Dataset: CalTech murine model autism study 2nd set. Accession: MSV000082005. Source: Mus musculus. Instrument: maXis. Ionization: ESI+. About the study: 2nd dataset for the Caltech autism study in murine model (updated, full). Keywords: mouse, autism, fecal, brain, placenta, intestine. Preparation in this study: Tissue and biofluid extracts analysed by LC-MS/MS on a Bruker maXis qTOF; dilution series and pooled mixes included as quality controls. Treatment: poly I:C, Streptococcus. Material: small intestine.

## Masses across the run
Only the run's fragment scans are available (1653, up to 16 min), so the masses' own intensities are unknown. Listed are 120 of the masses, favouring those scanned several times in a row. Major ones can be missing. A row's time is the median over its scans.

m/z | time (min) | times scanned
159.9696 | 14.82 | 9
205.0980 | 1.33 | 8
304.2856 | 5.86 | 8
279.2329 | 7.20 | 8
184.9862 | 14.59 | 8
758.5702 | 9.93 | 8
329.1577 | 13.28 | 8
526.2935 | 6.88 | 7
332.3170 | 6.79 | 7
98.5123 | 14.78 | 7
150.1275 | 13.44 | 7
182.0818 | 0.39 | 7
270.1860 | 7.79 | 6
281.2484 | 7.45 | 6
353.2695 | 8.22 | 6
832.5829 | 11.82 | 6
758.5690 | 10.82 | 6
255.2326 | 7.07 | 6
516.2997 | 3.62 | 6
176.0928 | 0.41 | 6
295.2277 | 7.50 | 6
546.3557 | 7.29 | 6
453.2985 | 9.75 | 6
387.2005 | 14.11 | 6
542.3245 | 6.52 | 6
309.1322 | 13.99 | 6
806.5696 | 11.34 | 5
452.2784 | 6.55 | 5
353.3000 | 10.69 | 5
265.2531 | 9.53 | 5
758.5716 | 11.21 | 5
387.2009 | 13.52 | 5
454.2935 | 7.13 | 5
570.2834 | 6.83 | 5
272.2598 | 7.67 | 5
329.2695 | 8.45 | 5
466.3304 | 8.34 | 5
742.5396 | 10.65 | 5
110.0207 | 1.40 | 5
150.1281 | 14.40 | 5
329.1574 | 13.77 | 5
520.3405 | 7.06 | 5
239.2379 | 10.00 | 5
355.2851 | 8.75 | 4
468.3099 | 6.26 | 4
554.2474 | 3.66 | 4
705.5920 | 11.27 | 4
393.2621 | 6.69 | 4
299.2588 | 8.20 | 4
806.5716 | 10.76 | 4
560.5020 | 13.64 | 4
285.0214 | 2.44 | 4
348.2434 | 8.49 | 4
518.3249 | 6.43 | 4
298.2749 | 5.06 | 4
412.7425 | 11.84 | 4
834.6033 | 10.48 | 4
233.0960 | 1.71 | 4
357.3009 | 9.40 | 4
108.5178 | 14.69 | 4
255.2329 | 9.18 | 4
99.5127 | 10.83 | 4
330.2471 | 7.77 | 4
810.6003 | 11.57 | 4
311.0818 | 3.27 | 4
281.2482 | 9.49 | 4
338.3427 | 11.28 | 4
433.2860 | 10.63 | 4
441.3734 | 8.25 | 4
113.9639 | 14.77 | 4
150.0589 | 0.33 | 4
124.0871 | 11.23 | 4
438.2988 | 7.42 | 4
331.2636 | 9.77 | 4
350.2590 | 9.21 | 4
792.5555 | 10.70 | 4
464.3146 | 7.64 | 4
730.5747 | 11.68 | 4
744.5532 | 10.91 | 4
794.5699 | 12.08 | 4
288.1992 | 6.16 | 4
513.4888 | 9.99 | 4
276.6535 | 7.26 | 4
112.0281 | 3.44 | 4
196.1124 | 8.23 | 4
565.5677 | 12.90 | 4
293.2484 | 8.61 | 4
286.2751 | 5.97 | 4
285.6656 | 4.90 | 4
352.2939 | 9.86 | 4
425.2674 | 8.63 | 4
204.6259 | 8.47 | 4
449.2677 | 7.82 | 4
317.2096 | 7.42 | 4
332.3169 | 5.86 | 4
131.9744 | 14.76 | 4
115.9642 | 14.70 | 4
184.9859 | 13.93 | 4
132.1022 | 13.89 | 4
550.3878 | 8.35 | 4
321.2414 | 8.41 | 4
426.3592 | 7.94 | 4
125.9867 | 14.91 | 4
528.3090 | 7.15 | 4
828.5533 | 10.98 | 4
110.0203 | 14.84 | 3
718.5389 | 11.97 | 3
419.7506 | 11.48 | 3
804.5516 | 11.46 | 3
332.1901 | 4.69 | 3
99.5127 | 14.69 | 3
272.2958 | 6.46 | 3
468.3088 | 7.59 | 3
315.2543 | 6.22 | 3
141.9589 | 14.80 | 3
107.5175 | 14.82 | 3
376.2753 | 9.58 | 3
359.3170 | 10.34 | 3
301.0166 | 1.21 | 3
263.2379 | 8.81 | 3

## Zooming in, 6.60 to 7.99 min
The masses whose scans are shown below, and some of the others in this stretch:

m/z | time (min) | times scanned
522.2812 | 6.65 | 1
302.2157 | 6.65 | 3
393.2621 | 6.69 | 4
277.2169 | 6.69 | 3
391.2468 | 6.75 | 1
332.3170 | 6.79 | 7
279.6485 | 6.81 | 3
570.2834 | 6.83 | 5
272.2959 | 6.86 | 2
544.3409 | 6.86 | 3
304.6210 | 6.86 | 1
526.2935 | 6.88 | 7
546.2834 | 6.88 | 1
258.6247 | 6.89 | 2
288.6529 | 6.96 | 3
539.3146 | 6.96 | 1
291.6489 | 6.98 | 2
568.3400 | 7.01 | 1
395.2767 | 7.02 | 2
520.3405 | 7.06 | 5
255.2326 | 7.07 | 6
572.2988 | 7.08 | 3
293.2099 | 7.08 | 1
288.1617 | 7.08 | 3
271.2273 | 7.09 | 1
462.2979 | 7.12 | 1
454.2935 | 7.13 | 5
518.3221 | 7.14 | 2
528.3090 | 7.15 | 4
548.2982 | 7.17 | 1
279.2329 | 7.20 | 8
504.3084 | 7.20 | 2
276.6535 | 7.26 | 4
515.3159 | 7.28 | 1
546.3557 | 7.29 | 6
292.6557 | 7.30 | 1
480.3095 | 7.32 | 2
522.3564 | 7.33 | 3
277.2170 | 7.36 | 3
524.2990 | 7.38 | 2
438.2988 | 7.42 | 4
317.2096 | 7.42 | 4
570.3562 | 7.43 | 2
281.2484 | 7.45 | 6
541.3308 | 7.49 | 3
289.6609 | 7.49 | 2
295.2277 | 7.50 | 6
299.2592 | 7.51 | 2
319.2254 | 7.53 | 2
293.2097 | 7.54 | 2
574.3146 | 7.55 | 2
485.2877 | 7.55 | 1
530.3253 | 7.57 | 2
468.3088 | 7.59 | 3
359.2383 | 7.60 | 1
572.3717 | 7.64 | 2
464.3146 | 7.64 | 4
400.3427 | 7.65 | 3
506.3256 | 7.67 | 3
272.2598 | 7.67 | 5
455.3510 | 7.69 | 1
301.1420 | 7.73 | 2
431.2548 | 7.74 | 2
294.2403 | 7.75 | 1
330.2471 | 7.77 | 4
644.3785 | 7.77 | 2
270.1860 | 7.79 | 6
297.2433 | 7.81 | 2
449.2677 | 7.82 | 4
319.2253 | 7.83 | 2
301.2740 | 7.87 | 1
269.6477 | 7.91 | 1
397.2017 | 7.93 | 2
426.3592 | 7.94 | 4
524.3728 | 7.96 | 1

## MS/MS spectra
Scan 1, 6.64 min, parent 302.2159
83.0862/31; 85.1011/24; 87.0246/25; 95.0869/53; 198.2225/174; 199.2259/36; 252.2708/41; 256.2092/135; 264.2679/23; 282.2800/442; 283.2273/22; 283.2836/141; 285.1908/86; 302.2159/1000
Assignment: Ion formula probably C16H32NO2S+.

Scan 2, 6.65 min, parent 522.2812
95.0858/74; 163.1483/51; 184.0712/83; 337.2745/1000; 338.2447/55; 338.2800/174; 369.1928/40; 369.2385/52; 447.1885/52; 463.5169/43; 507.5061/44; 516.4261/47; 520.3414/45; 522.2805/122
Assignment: Low-mass fragments fit 163.1483 C12H19+, 95.0858 C7H11+. No confident formula. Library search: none.

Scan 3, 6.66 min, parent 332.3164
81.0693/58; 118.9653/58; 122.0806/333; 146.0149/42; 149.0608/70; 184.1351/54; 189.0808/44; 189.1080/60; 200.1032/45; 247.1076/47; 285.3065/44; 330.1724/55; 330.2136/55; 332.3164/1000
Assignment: Ion formula probably C19H42NO3+.

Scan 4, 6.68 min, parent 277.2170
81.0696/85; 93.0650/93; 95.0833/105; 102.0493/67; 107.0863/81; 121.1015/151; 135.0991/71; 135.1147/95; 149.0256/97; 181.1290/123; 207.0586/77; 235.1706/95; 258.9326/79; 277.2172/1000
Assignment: Ion formula probably C18H29O2+.

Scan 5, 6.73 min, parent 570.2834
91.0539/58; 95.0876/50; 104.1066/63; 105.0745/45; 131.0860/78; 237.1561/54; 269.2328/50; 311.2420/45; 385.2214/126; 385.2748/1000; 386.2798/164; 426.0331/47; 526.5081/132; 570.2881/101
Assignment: Ion formula C28H45NO9P+; adduct and structure open. (p = 0.93). Class: Glycerophospholipids.
Assigned peaks:
- 91.0539 = C7H7+
- 104.1066 = C5H14NO+
- 131.0860 = C10H11+
- 570.2881 = C28H45NO9P+ (precursor)

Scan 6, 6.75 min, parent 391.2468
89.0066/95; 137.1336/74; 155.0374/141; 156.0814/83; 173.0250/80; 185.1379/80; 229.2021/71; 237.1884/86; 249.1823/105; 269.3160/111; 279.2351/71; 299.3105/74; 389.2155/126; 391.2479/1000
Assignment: Ion formula probably C21H36NaO5+. This ion alone may not settle the call.

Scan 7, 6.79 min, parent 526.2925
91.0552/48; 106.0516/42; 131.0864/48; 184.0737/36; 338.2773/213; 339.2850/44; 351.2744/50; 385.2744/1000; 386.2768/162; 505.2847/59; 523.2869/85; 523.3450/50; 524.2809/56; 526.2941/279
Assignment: [M+H]+ of LPE 22:6, C27H44NO7P (rule-based lipid annotation).
Assigned peaks:
- 91.0552 = C7H7+
- 131.0864 = C10H11+
- 385.2744 = C25H37O3+
- 526.2941 = C27H45NO7P+ (precursor)

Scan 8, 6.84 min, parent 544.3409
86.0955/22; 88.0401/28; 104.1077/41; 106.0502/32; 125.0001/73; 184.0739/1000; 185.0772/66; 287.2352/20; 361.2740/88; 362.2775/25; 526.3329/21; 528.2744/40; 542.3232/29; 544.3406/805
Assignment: Lipid: LPC 20:4 (C28H50NO7P, [M+H]+).
Assigned peaks:
- 104.1077 = C5H14NO+
- 125.0001 = C2H6O4P+
- 184.0739 = C5H15NO4P+
- 361.2740 = C23H37O3+
- 544.3406 = C28H51NO7P+ (precursor)

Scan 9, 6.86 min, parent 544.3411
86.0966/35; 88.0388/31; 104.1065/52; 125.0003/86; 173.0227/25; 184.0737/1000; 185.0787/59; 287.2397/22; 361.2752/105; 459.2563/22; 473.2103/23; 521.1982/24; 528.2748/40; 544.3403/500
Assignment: Fragments are those of a lysophosphatidylcholine. Mass fits LPC 20:4, C28H50NO7P, as [M+H]+. The chain is known only by its carbons and double bonds.
Assigned peaks:
- 104.1065 = C5H14NO+
- 125.0003 = C2H6O4P+
- 184.0737 = C5H15NO4P+
- 361.2752 = C23H37O3+
- 544.3403 = C28H51NO7P+ (precursor)

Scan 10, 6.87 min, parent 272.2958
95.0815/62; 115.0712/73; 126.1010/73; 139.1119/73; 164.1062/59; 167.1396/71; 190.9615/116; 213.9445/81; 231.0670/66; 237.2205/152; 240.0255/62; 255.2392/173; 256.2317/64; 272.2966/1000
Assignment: No confident formula. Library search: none.

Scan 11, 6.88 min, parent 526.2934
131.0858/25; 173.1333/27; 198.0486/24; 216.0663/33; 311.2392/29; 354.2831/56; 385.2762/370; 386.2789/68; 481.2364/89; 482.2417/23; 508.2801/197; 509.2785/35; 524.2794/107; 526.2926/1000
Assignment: Level 3: LPE 22:6 | C27H44NO7P | [M+H]+.
Assigned peaks:
- 131.0858 = C10H11+
- 173.1333 = C13H17+
- 216.0663 = C12H10NO3+
- 311.2392 = C22H31O+
- 385.2762 = C25H37O3+
- 481.2364 = C25H38O7P+ (C2H7N lost)
- 526.2926 = C27H45NO7P+ (precursor)

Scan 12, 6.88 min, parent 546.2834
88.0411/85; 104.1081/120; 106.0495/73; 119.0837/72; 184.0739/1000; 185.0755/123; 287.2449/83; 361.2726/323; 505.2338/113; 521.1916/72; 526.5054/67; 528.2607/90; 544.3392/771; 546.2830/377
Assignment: Low-mass fragments fit 106.0495 C3H8NO3+, 104.1081 C5H14NO+. No confident formula. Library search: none.

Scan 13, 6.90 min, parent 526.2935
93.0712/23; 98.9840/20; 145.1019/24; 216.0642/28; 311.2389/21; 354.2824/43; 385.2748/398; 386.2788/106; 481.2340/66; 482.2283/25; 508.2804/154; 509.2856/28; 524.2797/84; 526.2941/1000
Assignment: Lipid: LPE 22:6 (C27H44NO7P, [M+H]+). The chain is known only by its carbons and double bonds.
Assigned peaks:
- 93.0712 = C7H9+
- 98.9840 = H4O4P+
- 145.1019 = C11H13+
- 216.0642 = C5H15NO6P+
- 311.2389 = C22H31O+
- 385.2748 = C25H37O3+
- 481.2340 = C25H38O7P+ (C2H7N lost)
- 526.2941 = C27H45NO7P+ (precursor)

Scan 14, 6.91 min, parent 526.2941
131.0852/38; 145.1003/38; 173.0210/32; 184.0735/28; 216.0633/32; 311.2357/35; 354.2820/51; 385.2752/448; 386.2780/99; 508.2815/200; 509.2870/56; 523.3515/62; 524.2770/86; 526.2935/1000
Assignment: Ion formula C27H45NO7P+; adduct and structure open. (p = 1.00). Class: Glycerophospholipids.
Assigned peaks:
- 131.0852 = C10H11+
- 173.0210 = C3H10O6P+
- 184.0735 = C5H15NO4P+
- 216.0633 = C5H15NO6P+
- 311.2357 = C15H36O4P+
- 354.2820 = C24H36NO+
- 385.2752 = C25H37O3+
- 508.2815 = C27H43NO6P+ (H2O lost)
- 526.2935 = C27H45NO7P+ (precursor)

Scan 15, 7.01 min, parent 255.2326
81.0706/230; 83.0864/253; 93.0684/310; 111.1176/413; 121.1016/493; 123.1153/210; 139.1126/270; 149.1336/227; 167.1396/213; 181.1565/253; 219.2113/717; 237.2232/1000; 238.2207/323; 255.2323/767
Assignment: Ion formula C16H31O2+; adduct and structure open. (p = 1.00).
Assigned peaks:
- 81.0706 = C6H9+
- 83.0864 = C6H11+
- 111.1176 = C8H15+
- 121.1016 = C9H13+
- 139.1126 = C9H15O+
- 219.2113 = C16H27+ (2 H2O lost)
- 237.2232 = C16H29O+ (H2O lost)
- 255.2323 = C16H31O2+ (precursor)

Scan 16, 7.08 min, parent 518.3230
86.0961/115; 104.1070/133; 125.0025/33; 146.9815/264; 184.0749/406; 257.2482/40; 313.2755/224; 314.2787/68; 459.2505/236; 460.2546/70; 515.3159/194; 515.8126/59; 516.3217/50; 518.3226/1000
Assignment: Ion formula C24H50NNaO7P+; adduct and structure open. (p = 1.00). Class: Glycerophospholipids.
Assigned peaks:
- 86.0961 = C5H12N+
- 104.1070 = C5H14NO+
- 146.9815 = C2H5NaO4P+
- 257.2482 = C16H33O2+
- 313.2755 = C19H37O3+
- 459.2505 = C21H41NaO7P+ (C3H9N lost)
- 518.3226 = C24H50NNaO7P+ (precursor)

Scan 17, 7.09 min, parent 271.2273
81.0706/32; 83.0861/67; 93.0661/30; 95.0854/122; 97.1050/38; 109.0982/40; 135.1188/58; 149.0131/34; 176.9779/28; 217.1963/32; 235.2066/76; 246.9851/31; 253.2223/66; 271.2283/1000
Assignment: Ion formula C16H31O3+; adduct and structure open.

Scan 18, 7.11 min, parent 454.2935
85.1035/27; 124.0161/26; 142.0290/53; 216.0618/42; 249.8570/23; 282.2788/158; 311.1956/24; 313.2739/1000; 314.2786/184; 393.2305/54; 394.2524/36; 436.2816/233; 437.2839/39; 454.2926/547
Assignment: Fragments are those of a lysophosphatidylethanolamine. Mass fits LPE 16:0, C21H44NO7P, as [M+H]+. Branching and the place of the chain on the backbone are not determined.
Assigned peaks:
- 282.2788 = C18H36NO+
- 313.2739 = C19H37O3+
- 436.2816 = C21H43NO6P+ (H2O lost)
- 454.2926 = C21H45NO7P+ (precursor)

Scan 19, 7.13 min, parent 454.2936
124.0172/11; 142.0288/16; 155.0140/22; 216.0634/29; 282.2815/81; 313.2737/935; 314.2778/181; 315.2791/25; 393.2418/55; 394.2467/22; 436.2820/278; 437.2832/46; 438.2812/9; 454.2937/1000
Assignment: lysophosphatidylethanolamine; LPE 16:0; C21H44NO7P; [M+H]+. The spectrum gives chain length, not branching or attachment site.
Assigned peaks:
- 282.2815 = C18H36NO+
- 313.2737 = C19H37O3+
- 393.2418 = C19H38O6P+ (C2H7NO lost)
- 436.2820 = C21H43NO6P+ (H2O lost)
- 454.2937 = C21H45NO7P+ (precursor)

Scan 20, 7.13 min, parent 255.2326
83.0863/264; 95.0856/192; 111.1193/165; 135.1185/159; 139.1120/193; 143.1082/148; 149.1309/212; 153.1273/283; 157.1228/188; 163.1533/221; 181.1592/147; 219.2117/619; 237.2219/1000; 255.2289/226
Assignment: Ion formula C16H31O2+; adduct and structure open. (p = 1.00).
Assigned peaks:
- 83.0863 = C6H11+
- 95.0856 = C7H11+
- 139.1120 = C9H15O+
- 153.1273 = C10H17O+
- 157.1228 = C9H17O2+ (C7H14 lost)
- 181.1592 = C12H21O+ (C4H10O lost)
- 219.2117 = C16H27+ (2 H2O lost)
- 237.2219 = C16H29O+ (H2O lost)

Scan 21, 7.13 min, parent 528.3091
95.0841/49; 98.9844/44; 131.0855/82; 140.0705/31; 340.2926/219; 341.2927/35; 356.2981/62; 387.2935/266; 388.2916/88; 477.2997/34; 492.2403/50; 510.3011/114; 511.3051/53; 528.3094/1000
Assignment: Fragments are those of a lysophosphatidylethanolamine. Mass fits LPE 22:5, C27H46NO7P, as [M+H]+. Double-bond position and branching are not determined.
Assigned peaks:
- 98.9844 = H4O4P+
- 131.0855 = C10H11+
- 140.0705 = C7H10NO2+
- 510.3011 = C27H45NO6P+ (H2O lost)
- 528.3094 = C27H47NO7P+ (precursor)

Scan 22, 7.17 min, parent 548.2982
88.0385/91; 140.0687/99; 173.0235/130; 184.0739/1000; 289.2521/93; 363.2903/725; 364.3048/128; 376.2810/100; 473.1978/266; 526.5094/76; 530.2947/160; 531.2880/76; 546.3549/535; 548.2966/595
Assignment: C26H47NO9P+; most likely C26H46NO9P as [M+H]+. No structure assigned. (p = 0.74). Class: Glycerophospholipids.
Assigned peaks:
- 184.0739 = C5H15NO4P+
- 289.2521 = C20H33O+
- 363.2903 = C23H39O3+
- 548.2966 = C26H47NO9P+ (precursor)

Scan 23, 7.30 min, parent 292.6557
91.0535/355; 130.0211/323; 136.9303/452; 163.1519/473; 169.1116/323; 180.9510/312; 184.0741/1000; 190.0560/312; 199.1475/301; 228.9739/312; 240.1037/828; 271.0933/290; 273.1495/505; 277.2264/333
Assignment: No confident formula. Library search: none.

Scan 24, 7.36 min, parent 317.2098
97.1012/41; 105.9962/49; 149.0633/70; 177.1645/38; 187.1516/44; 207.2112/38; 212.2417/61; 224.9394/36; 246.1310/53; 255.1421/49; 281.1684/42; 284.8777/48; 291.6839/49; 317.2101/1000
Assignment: Ion formula C18H30NaO3+; adduct and structure open. This ion alone may not settle the call.

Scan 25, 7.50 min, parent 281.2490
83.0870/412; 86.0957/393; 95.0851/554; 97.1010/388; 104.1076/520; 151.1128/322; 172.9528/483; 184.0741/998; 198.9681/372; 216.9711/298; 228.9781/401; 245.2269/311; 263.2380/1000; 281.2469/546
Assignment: Losses from the precursor: H2O to 263.2380. Low-mass fragments fit 151.1128 C10H15O+, 97.1010 C7H13+, 95.0851 C7H11+. No confident formula. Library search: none.

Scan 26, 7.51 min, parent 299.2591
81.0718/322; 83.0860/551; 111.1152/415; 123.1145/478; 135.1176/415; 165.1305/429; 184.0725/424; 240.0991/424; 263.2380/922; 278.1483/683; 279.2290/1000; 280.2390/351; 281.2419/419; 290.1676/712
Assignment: Losses from the precursor: 2 H2O to 263.2380. Low-mass fragments fit 83.0860 C6H11+. No confident formula. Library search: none.

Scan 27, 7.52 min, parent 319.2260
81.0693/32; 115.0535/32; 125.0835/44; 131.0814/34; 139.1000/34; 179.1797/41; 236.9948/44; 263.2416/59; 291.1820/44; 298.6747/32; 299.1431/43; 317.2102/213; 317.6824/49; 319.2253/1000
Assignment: Ion formula probably C18H32NaO3+. This ion alone may not settle the call.

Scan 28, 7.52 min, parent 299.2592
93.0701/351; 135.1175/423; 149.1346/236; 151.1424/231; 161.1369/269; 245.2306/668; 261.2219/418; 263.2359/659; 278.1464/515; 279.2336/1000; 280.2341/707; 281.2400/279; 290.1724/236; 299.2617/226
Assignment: Ion formula probably C18H35O3+. Some main peaks are unassigned, so the spectrum may be mixed.

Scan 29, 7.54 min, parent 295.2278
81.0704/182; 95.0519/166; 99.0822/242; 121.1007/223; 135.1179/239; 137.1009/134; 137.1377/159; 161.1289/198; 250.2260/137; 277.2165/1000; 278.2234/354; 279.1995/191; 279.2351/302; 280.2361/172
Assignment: Ion formula C18H31O3+; adduct and structure open.

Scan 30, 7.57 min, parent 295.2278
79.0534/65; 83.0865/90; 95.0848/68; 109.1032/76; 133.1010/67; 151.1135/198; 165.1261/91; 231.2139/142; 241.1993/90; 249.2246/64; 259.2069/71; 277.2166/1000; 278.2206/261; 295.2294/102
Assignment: Ion formula C18H31O3+; adduct and structure open. This scan alone may not settle the call. (p = 0.97).
Assigned peaks:
- 83.0865 = C6H11+
- 133.1010 = C10H13+
- 259.2069 = C18H27O+ (2 H2O lost)
- 277.2166 = C18H29O2+ (H2O lost)
- 295.2294 = C18H31O3+ (precursor)

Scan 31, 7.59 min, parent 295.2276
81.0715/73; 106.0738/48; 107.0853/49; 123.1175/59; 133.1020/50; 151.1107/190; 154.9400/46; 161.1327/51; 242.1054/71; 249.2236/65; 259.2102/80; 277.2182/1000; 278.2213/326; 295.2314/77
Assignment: Ion formula C18H31O3+; adduct and structure open. This scan alone may not settle the call. (p = 0.95).
Assigned peaks:
- 107.0853 = C8H11+
- 123.1175 = C9H15+
- 133.1020 = C10H13+
- 161.1327 = C12H17+
- 277.2182 = C18H29O2+ (H2O lost)

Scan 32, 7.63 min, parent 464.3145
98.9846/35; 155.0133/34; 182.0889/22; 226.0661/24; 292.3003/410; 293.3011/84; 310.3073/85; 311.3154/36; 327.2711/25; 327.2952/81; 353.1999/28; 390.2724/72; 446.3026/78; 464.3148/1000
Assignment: A weak lead: LPE O-18:2, C23H46NO6P, [M+H]+. This scan alone may not settle the call. (p = 0.69).
Assigned peaks:
- 98.9846 = H4O4P+
- 292.3003 = C20H38N+
- 446.3026 = C23H45NO5P+ (H2O lost)
- 464.3148 = C23H47NO6P+ (precursor)

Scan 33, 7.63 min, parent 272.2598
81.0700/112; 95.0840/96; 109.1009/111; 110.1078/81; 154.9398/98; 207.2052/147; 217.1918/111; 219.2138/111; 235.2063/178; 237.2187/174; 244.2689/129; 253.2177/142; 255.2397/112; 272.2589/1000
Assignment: Ion formula C16H34NO2+; adduct and structure open.

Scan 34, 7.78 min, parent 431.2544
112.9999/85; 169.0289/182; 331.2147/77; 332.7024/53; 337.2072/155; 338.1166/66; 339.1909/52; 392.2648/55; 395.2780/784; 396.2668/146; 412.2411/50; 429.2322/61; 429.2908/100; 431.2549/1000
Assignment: Ion formula probably C22H40O6P+. This ion alone may not settle the call. Some main peaks are unassigned, so the spectrum may be mixed.

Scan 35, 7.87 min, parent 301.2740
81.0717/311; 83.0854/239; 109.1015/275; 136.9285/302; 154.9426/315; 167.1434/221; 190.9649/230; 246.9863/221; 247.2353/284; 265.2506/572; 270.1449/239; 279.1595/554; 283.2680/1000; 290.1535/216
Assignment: Ion formula probably C18H37O3+. Some main peaks are unassigned, so the spectrum may be mixed.

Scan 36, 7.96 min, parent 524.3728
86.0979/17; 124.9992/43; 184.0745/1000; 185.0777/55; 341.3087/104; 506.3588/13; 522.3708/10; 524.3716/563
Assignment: Ion formula C26H55NO7P+; adduct and structure open. (p = 1.00). Class: Glycerophospholipids.
Assigned peaks:
- 184.0745 = C5H15NO4P+
- 341.3087 = C24H39N+•
- 524.3716 = C26H55NO7P+ (precursor)

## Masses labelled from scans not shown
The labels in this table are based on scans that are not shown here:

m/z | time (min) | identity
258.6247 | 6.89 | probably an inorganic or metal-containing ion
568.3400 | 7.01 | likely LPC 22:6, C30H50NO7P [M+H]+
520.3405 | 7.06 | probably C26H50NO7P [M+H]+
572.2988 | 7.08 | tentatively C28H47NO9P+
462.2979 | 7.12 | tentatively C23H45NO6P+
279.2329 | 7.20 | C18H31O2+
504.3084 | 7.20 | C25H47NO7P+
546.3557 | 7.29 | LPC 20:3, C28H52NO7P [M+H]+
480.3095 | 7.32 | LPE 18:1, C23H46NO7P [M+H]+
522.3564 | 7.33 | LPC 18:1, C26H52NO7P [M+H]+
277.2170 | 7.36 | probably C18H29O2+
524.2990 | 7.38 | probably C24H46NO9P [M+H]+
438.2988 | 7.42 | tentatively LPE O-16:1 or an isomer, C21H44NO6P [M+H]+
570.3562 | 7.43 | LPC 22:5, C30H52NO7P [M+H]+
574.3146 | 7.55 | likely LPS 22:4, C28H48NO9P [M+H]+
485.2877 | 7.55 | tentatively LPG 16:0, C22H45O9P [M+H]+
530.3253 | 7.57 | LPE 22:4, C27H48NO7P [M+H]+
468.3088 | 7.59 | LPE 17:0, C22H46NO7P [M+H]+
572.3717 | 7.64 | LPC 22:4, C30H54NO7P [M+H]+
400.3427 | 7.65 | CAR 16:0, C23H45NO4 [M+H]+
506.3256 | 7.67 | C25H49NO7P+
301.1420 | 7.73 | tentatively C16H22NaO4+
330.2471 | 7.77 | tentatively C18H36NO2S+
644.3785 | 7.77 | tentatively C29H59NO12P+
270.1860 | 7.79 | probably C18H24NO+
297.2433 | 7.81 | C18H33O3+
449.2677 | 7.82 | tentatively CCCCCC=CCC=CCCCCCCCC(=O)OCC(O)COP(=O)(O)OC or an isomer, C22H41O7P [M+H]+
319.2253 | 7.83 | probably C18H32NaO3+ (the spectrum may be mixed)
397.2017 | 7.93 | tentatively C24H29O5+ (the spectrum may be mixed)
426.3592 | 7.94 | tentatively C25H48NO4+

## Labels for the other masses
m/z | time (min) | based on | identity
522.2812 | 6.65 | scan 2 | unknown
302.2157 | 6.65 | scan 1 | tentatively C16H32NO2S+
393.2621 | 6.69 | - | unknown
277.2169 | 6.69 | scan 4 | tentatively C18H29O2+
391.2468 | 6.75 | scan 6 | tentatively C21H36NaO5+
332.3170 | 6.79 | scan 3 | tentatively C19H42NO3+
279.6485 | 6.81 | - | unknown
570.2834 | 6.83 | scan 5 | C28H45NO9P+
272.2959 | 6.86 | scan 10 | unknown
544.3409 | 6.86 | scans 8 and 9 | LPC 20:4, C28H50NO7P [M+H]+
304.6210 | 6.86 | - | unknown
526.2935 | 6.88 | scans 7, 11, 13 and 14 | LPE 22:6, C27H44NO7P [M+H]+
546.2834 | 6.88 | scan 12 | unknown
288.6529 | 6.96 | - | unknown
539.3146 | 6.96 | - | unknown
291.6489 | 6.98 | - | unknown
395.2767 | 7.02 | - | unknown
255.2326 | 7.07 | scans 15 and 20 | C16H31O2+
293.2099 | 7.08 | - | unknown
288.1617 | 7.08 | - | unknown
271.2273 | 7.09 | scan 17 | probably C16H31O3+
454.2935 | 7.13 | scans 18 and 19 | LPE 16:0, C21H44NO7P [M+H]+
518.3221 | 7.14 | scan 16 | C24H50NNaO7P+
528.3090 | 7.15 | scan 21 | LPE 22:5, C27H46NO7P [M+H]+
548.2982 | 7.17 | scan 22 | probably C26H46NO9P [M+H]+
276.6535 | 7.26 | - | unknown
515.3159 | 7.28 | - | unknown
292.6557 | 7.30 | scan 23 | unknown
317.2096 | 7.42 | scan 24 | probably C18H30NaO3+
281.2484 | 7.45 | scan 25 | unknown
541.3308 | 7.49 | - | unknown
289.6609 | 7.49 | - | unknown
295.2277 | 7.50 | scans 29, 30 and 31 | probably C18H31O3+
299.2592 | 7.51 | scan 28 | tentatively C18H35O3+ (the spectrum may be mixed)
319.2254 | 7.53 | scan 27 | tentatively C18H32NaO3+
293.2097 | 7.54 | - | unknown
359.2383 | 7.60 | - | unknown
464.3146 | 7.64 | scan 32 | tentatively LPE O-18:2, C23H46NO6P [M+H]+
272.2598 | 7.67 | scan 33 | probably C16H34NO2+
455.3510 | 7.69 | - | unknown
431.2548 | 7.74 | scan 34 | tentatively C22H40O6P+ (the spectrum may be mixed)
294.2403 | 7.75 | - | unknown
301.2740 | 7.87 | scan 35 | tentatively C18H37O3+ (the spectrum may be mixed)
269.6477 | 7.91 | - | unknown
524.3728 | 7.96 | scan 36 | C26H55NO7P+